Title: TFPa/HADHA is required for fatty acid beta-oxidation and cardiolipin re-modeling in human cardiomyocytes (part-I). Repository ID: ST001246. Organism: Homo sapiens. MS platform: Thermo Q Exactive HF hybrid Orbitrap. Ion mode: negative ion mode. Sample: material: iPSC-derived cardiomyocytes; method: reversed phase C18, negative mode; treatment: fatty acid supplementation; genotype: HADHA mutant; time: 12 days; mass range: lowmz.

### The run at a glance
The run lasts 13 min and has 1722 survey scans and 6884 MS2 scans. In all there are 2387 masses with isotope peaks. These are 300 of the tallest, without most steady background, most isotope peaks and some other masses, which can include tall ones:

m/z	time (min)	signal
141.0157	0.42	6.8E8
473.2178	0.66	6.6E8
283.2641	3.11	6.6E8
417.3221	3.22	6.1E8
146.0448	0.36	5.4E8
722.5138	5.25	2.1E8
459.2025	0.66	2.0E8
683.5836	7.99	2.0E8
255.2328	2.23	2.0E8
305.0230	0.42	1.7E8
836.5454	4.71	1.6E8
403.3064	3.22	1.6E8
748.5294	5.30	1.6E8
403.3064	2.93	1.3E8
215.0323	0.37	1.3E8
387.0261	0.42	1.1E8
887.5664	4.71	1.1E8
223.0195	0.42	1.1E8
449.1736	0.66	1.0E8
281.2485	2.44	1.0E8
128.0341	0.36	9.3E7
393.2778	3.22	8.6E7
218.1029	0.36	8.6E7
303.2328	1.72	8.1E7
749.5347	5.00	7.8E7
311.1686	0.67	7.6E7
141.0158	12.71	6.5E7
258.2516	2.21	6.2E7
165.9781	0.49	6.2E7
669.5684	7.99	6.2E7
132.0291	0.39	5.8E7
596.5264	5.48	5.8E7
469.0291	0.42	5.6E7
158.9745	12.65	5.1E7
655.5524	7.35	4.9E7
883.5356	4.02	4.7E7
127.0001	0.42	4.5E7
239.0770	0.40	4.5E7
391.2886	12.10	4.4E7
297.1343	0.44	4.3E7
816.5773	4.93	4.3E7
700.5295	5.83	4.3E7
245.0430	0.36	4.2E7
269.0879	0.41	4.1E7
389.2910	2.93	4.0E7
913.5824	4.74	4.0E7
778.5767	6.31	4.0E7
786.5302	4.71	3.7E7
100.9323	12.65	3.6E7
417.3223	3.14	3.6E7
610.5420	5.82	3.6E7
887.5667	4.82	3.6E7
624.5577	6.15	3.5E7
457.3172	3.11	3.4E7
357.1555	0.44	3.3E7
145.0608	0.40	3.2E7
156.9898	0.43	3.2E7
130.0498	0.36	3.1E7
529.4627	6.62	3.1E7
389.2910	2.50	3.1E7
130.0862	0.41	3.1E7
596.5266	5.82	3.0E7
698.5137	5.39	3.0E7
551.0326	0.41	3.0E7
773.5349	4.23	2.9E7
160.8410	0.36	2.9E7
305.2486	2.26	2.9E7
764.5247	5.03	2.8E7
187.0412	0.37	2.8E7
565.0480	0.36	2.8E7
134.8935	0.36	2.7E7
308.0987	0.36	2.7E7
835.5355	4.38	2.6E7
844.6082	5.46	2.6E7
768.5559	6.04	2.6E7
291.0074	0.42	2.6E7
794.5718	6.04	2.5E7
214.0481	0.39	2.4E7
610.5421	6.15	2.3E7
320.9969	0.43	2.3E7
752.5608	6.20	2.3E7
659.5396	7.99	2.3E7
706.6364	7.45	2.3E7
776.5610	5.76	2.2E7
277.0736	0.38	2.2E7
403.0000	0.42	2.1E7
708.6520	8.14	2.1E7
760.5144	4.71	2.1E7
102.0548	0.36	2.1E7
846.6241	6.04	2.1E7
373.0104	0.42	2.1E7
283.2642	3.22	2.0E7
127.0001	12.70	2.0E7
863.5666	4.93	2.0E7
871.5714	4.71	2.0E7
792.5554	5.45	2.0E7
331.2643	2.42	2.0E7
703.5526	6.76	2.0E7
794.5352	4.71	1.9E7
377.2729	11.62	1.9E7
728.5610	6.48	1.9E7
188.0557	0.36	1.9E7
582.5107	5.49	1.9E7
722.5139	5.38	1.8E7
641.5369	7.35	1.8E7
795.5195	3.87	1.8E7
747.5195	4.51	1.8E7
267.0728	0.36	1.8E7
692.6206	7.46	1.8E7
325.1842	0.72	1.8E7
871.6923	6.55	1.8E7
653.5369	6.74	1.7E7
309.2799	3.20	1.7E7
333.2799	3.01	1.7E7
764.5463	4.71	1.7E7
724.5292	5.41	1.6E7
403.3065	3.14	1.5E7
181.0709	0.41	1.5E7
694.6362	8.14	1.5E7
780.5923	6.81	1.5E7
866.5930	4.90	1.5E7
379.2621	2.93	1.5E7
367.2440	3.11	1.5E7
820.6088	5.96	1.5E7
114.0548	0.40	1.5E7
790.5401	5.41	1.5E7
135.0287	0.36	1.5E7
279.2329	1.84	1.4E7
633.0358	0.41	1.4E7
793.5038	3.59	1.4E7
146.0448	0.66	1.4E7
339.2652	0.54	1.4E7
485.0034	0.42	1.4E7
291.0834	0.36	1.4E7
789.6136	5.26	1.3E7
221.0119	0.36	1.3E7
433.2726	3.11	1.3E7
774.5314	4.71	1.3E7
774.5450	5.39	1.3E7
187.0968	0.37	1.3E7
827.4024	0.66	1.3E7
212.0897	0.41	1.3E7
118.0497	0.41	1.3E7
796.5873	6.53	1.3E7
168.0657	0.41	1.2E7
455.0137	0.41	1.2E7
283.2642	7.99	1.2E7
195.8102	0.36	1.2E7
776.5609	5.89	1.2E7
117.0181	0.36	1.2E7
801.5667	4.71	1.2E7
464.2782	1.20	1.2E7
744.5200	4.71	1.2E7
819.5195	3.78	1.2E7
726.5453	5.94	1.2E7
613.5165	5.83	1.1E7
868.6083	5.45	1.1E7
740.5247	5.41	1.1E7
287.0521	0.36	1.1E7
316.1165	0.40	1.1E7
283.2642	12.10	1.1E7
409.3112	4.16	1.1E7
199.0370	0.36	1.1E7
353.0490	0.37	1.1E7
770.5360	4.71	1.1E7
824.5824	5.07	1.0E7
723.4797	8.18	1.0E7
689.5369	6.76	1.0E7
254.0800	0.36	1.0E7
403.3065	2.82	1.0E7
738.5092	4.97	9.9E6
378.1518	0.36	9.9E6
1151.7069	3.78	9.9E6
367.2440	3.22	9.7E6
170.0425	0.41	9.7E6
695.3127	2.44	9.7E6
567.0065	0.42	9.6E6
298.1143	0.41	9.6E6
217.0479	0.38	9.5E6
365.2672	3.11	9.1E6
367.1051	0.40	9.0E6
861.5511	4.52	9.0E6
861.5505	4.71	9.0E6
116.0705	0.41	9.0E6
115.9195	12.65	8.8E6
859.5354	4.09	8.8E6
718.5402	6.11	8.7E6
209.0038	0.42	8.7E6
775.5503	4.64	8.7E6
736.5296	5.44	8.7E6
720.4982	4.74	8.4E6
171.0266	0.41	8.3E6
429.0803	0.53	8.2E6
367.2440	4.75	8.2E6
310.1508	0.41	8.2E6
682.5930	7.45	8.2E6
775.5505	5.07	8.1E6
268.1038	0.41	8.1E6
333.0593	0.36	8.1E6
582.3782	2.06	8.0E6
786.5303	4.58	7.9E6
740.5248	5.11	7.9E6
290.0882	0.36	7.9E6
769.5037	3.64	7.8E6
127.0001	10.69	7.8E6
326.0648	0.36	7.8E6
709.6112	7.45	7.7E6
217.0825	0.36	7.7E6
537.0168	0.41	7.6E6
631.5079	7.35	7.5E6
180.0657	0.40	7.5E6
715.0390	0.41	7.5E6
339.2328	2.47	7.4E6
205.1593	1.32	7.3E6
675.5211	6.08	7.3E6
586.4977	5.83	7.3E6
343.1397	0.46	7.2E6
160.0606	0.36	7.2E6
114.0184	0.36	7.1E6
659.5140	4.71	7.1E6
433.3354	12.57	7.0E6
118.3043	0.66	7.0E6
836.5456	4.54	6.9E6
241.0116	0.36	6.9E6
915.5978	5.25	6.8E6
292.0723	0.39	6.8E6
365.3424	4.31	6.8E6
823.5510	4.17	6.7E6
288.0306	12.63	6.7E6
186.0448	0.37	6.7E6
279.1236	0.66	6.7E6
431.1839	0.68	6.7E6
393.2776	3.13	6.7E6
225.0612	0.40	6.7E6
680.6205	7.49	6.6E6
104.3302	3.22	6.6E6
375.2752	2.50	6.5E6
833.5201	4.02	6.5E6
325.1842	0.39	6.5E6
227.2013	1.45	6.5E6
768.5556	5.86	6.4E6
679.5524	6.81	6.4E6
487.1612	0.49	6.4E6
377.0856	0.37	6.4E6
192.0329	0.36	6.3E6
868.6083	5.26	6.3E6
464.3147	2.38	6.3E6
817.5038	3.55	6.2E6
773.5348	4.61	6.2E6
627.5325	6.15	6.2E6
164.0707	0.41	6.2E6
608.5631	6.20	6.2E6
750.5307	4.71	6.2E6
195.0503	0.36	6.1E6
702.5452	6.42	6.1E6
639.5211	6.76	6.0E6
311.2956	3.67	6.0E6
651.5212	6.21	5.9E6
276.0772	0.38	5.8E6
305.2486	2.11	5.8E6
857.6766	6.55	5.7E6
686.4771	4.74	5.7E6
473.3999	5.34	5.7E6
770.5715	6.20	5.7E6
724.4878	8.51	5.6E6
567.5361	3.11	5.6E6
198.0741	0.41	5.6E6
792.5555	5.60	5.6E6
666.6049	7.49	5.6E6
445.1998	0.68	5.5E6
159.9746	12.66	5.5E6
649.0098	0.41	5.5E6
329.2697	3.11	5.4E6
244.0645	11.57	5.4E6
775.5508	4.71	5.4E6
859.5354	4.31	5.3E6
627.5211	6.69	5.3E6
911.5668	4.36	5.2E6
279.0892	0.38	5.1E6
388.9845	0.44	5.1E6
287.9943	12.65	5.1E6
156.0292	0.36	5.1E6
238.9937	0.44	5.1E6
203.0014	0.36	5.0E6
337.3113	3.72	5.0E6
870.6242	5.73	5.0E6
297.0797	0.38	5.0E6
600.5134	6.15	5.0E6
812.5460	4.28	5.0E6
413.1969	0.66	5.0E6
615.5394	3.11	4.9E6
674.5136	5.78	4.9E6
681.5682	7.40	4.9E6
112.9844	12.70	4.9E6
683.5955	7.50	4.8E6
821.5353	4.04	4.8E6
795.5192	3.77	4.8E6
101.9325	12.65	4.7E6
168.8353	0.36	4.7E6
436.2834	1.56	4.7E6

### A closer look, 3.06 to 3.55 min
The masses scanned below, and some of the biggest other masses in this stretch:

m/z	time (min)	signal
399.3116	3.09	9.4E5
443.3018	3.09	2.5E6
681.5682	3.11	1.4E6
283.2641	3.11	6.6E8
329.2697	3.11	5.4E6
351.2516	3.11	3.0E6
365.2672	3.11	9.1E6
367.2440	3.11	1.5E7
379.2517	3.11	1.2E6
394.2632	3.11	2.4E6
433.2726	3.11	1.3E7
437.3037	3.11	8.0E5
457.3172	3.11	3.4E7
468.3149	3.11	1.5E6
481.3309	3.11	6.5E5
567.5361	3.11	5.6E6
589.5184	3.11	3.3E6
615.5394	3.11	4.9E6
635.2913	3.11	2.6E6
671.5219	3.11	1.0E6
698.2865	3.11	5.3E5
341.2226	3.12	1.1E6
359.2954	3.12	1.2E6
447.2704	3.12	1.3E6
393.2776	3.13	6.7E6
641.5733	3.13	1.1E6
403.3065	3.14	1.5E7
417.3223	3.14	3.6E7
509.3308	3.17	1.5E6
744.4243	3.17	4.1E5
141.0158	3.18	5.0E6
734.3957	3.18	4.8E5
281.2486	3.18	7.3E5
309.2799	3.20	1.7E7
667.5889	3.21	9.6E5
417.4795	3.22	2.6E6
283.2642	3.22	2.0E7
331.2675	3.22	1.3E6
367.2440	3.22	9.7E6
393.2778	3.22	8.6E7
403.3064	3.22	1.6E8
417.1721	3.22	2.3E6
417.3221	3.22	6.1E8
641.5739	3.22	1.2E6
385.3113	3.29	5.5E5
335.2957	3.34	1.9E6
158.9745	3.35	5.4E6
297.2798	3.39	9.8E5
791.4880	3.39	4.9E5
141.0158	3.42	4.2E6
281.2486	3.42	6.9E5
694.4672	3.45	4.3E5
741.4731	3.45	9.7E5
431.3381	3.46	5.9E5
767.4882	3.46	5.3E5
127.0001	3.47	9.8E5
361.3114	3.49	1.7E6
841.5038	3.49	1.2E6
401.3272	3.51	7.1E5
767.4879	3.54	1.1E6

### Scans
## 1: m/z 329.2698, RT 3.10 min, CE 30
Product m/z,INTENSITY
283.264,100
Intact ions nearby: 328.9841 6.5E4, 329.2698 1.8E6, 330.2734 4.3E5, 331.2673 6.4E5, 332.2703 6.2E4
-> The ion is C19H37O4-. (p = 0.95).
Annotated peaks: 283.264 C18H35O2-

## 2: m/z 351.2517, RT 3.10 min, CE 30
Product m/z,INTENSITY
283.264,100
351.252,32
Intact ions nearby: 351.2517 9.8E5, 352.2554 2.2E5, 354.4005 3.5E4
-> Comes out with scan 1, and together they fit one molecule, C18H36O2, as [M+HCOO]- there and [M-H+HCOONa]- here. That would make the ion C19H36NaO4-.
Annotated peaks: 351.252 precursor; 283.264 C18H35O2-

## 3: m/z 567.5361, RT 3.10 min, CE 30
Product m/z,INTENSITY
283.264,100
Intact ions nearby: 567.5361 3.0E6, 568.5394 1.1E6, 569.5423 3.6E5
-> Appears at about the same time as scan 1, and together they fit one molecule, C18H36O2, as [M+HCOO]- there and [2M-H]- here. The ion is then C36H71O4-.
Annotated peaks: 283.264 C18H35O2-

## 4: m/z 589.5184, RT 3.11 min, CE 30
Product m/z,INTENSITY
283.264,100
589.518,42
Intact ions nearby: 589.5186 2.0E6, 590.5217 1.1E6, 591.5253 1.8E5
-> Comes out with scan 1, and together they fit one molecule, C18H36O2, as [M+HCOO]- there and [2M+Na-2H]- here. That would make the ion C36H70NaO4-.
Annotated peaks: 589.518 precursor; 283.264 C18H35O2-

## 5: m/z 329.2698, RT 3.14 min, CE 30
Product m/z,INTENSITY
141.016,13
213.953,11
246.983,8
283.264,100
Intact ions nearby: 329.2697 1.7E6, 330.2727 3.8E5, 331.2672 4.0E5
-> Precursor loses CH2O2 to 283.264. Ranked ion formulas (unconfirmed): C19H37O4-, score 0.68.

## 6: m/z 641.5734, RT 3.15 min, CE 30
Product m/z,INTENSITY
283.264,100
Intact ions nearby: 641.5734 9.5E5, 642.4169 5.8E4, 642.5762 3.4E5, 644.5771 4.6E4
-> Ion formula probably C39H77O6-. (p = 0.85).
Annotated peaks: 283.264 C18H35O2-

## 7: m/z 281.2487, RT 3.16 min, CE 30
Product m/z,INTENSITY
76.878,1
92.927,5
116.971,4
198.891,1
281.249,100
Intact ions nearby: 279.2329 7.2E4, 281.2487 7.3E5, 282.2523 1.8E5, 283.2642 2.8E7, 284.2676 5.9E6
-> Reads as inorganic or metal-containing ion. A better scan would help confirm this. (p = 0.78)

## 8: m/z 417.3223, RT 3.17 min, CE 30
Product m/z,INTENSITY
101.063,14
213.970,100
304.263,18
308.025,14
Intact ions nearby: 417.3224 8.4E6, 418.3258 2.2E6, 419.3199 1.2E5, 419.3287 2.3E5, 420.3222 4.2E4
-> Ion formula probably C23H45O6-. Some main peaks are unassigned, so the spectrum may be mixed.

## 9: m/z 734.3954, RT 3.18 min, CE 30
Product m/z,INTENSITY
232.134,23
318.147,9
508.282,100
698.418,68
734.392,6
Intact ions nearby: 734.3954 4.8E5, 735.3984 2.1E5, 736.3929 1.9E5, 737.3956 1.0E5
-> [M+Cl]- of C42H57N3O6; probably Antioxidant TH-1790, Cc1cc(C(C)(C)C)c(O)c(C)c1Cn1c(=O)n(Cc2c(C)cc(C(C)(C)C)c(O)c2C)c(=O)n(Cc2c(C)cc(C(C)(C)C)c(O)c2C)c1=O or a near isomer. (p = 0.80).
Annotated peaks: 734.392 precursor; 698.418 C42H56N3O6-; 318.147 C15H25ClNO4-; 232.134 C14H18NO2-
Possible structures for C42H57N3O6 [M+Cl]- (probability): 0.36 Antioxidant TH-1790, Cc1cc(C(C)(C)C)c(O)c(C)c1Cn1c(=O)n(Cc2c(C)cc(C(C)(C)C)c(O)c2C)c(=O)n(Cc2c(C)cc(C(C)(C)C)c(O)c2C)c1=O; 0.10 CCCCc1cc(C)c(Cn2c(=O)n(Cc3c(C)cc(CCCC)c(O)c3C)c(=O)n(Cc3c(C)cc(CCCC)c(O)c3C)c2=O)c(C)c1O; 0.10 Cc1c(O)cc(C(C)(C)C)c(C)c1Cn1c(=O)n(Cc2c(C)c(O)cc(C(C)(C)C)c2C)c(=O)n(Cc2c(C)c(O)cc(C(C)(C)C)c2C)c1=O; 0.05 CCC(C)c1cc(C)c(Cn2c(=O)n(Cc3c(C)cc(C(C)CC)c(O)c3C)c(=O)n(Cc3c(C)cc(C(C)CC)c(O)c3C)c2=O)c(C)c1O; 0.05 CC(C)c1cc(Cn2c(=O)n(Cc3cc(C(C)C)c(O)c(C(C)C)c3)c(=O)n(Cc3cc(C(C)C)c(O)c(C(C)C)c3)c2=O)cc(C(C)C)c1O; 0.34 something else

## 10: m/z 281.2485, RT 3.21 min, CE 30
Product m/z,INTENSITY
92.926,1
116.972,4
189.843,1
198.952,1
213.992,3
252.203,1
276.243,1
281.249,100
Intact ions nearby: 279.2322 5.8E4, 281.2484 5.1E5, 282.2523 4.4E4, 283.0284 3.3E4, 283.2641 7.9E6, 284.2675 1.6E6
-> Reads as inorganic or metal-containing ion. (p = 0.80)

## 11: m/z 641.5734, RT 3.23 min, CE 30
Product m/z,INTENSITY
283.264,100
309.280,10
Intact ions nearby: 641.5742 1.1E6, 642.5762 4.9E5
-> Ion formula probably C39H77O6-. (p = 0.81).
Annotated peaks: 309.280 C20H37O2-; 283.264 C18H35O2-

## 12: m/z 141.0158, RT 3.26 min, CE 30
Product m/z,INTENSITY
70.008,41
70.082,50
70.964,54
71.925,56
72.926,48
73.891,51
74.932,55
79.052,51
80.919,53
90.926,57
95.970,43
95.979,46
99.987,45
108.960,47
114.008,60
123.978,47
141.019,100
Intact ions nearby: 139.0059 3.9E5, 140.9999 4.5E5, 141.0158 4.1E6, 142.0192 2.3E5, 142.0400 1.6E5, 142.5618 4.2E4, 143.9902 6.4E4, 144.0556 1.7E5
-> Reads as inorganic or metal-containing ion. (p = 0.65)

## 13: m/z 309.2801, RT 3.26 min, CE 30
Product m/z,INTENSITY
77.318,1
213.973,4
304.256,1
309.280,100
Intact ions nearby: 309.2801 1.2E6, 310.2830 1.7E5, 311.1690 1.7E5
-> Ion formula probably C20H37O2-. A better scan would help confirm this.

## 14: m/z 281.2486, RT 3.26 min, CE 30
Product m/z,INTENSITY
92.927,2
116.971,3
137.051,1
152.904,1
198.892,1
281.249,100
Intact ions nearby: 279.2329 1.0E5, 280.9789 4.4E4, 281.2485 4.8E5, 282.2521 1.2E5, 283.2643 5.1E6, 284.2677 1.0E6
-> Reads as inorganic or metal-containing ion. A better scan would help confirm this. (p = 0.78)

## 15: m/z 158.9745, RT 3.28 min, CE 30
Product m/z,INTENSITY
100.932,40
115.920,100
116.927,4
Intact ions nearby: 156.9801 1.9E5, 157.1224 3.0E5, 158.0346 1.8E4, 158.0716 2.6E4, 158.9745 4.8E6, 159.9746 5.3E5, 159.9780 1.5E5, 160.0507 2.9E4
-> Reads as inorganic or metal-containing ion. (p = 0.80)

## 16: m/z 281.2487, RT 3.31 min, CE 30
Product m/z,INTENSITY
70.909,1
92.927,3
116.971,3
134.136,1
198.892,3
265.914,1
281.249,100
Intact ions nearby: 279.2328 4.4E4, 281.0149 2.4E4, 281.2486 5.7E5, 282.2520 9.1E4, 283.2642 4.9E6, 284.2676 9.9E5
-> Ion formula probably C18H33O2-.

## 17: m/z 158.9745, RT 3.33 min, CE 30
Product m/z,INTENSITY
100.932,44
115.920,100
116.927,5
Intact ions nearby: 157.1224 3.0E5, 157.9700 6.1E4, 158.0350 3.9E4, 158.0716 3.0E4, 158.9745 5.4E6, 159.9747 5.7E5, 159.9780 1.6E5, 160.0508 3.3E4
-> Reads as inorganic or metal-containing ion. (p = 0.80)

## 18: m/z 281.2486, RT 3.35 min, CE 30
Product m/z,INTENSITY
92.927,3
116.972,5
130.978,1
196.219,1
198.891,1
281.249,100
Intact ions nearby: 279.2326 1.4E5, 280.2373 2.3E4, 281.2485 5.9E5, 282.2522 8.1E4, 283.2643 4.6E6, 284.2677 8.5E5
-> Ion formula probably C18H33O2-.

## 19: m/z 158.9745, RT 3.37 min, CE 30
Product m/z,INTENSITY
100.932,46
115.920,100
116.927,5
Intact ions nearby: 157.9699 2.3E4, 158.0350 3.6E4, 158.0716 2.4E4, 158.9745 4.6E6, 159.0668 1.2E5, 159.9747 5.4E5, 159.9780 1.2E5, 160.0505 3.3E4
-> Reads as inorganic or metal-containing ion. (p = 0.80)

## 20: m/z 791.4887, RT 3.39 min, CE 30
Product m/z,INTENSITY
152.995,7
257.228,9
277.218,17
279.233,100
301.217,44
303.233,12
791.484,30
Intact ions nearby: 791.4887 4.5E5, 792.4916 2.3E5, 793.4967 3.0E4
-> [M-H]- of PG 18:2_20:5, C44H73O10P (rule-based lipid annotation).
Annotated peaks: 791.484 precursor; 303.233 C20H31O2-; 301.217 C20H29O2-; 279.233 C18H31O2-; 277.218 C18H29O2-; 257.228 C19H29-; 152.995 C3H6O5P-

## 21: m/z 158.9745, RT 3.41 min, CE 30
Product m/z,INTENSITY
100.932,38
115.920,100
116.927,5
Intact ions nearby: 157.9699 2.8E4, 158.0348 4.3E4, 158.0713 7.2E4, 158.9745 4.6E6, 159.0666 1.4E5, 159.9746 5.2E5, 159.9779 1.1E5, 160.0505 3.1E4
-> Reads as inorganic or metal-containing ion. (p = 0.80)

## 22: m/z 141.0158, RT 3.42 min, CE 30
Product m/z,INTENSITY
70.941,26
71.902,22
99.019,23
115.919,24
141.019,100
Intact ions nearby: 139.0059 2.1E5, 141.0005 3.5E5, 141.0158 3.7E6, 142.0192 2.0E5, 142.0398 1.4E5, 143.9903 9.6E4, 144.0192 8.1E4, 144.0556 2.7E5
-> Reads as inorganic or metal-containing ion. (p = 0.65)

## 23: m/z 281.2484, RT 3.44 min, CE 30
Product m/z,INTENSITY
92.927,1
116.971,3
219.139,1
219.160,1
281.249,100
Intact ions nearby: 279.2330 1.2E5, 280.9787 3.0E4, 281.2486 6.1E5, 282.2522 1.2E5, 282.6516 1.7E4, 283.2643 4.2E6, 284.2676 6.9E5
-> Reads as inorganic or metal-containing ion. A better scan would help confirm this. (p = 0.78)

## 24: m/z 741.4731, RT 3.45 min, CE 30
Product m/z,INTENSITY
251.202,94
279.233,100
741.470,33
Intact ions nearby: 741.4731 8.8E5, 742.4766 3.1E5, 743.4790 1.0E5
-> Lipid: PG 16:2_18:2 (C40H71O10P, [M-H]-).
Annotated peaks: 741.470 precursor; 279.233 C18H31O2-; 251.202 C16H27O2-

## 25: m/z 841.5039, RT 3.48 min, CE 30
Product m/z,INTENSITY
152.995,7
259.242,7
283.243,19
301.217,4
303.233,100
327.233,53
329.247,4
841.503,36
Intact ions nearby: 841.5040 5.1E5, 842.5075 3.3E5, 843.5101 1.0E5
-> [M-H]- of PG 20:4_22:6, C48H75O10P (rule-based lipid annotation). Chain lengths come from the fragments; sn-positions and double-bond positions are open.
Annotated peaks: 841.503 precursor; 329.247 C22H33O2-; 327.233 C22H31O2-; 303.233 C20H31O2-; 301.217 C20H29O2-; 283.243 C21H31-; 259.242 C19H31-

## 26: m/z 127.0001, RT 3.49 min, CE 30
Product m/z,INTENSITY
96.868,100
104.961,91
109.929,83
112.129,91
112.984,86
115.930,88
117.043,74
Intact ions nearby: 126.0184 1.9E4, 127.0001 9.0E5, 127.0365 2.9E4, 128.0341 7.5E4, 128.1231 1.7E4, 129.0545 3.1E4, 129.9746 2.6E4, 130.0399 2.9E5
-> Reads as inorganic or metal-containing ion. (p = 0.65)

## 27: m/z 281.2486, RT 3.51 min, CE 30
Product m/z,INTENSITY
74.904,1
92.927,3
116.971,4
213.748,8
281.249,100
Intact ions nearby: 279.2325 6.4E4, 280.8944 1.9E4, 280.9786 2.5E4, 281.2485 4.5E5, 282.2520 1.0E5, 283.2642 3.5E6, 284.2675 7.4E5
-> Reads as inorganic or metal-containing ion. A better scan would help confirm this. (p = 0.78)

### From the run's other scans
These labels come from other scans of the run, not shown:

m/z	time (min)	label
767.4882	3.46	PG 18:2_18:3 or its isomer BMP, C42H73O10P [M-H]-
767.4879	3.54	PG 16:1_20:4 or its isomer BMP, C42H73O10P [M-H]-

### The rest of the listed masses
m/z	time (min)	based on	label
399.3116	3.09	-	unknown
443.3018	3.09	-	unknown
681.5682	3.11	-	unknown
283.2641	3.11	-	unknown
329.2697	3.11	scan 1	C19H37O4-, which with 351.2516, 365.2672, 567.5361 and 589.5184 fits [M+HCOO]- of C18H36O2
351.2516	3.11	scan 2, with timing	probably [M-H+HCOONa]- of the molecule that gives 329.2697 (C18H36O2)
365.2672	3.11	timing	probably [M-H+CH3COONa]- of the molecule that gives 329.2697 (C18H36O2)
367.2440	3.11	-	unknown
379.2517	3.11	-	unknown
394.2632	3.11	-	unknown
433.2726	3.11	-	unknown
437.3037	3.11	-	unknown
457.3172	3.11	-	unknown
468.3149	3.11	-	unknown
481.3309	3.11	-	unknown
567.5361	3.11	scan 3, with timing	probably [2M-H]- of the molecule that gives 329.2697 (C18H36O2)
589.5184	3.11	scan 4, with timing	probably [2M+Na-2H]- of the molecule that gives 329.2697 (C18H36O2)
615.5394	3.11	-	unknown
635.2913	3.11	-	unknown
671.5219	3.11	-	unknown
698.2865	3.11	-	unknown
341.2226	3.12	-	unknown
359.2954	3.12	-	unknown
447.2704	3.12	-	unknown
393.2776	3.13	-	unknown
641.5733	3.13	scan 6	tentatively C39H77O6-
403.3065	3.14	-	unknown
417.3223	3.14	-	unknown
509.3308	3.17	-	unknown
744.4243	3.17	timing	probably [M+HCOO]- of the molecule that gives 734.3957 (likely Antioxidant TH-1790 or an isomer), usually a lab contaminant
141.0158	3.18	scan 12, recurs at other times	probably an inorganic or metal-containing ion (perhaps background, or a peak's tail)
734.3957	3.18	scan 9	likely Antioxidant TH-1790 or an isomer, C42H57N3O6 [M+Cl]-, usually a lab contaminant
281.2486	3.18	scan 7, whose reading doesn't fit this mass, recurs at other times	unknown (perhaps background, or a peak's tail)
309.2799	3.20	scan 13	tentatively C20H37O2-
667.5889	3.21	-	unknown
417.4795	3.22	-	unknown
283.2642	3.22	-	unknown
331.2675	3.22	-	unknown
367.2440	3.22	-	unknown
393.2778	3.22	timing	probably [M+Cl]- of the molecule that gives 417.3221 (tentatively C21H42O4)
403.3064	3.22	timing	probably [M+HCOO]- of the molecule that gives 417.3221 (tentatively C21H42O4)
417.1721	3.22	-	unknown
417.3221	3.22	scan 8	tentatively C23H45O6- (the spectrum may be mixed), which with 403.3064 and 393.2778 fits [M+CH3COO]- of C21H42O4
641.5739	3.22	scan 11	tentatively C39H77O6-
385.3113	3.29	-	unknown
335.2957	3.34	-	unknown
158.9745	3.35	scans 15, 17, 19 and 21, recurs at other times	probably an inorganic or metal-containing ion (perhaps background, or a peak's tail)
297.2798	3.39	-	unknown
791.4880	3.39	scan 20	PG 18:2_20:5 or its isomer BMP, C44H73O10P [M-H]-
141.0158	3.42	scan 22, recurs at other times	probably an inorganic or metal-containing ion (perhaps background, or a peak's tail)
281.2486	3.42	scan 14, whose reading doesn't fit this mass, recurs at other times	unknown (perhaps background, or a peak's tail)
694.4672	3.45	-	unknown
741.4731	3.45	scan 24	PG 16:2_18:2 or its isomer BMP, C40H71O10P [M-H]-
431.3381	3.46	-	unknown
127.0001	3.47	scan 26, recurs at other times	probably an inorganic or metal-containing ion (perhaps background, or a peak's tail)
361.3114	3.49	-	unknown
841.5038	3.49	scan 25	PG 20:4_22:6 or its isomer BMP, C48H75O10P [M-H]-
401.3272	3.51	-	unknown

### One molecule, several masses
- At 3.11 min, 5 masses probably come from one molecule, C18H36O2: 329.2697 [M+HCOO]-, 351.2516 [M-H+HCOONa]-, 365.2672 [M-H+CH3COONa]-, 567.5361 [2M-H]- and 589.5184 [2M+Na-2H]-.
- At 3.18 min, 2 masses probably come from one molecule, likely Antioxidant TH-1790 or an isomer (C42H57N3O6), usually a lab contaminant: 734.3957 [M+Cl]- and 744.4243 [M+HCOO]-.
- At 3.22 min, 3 masses probably come from one molecule, C21H42O4: 417.3221 [M+CH3COO]-, 403.3064 [M+HCOO]- and 393.2778 [M+Cl]-.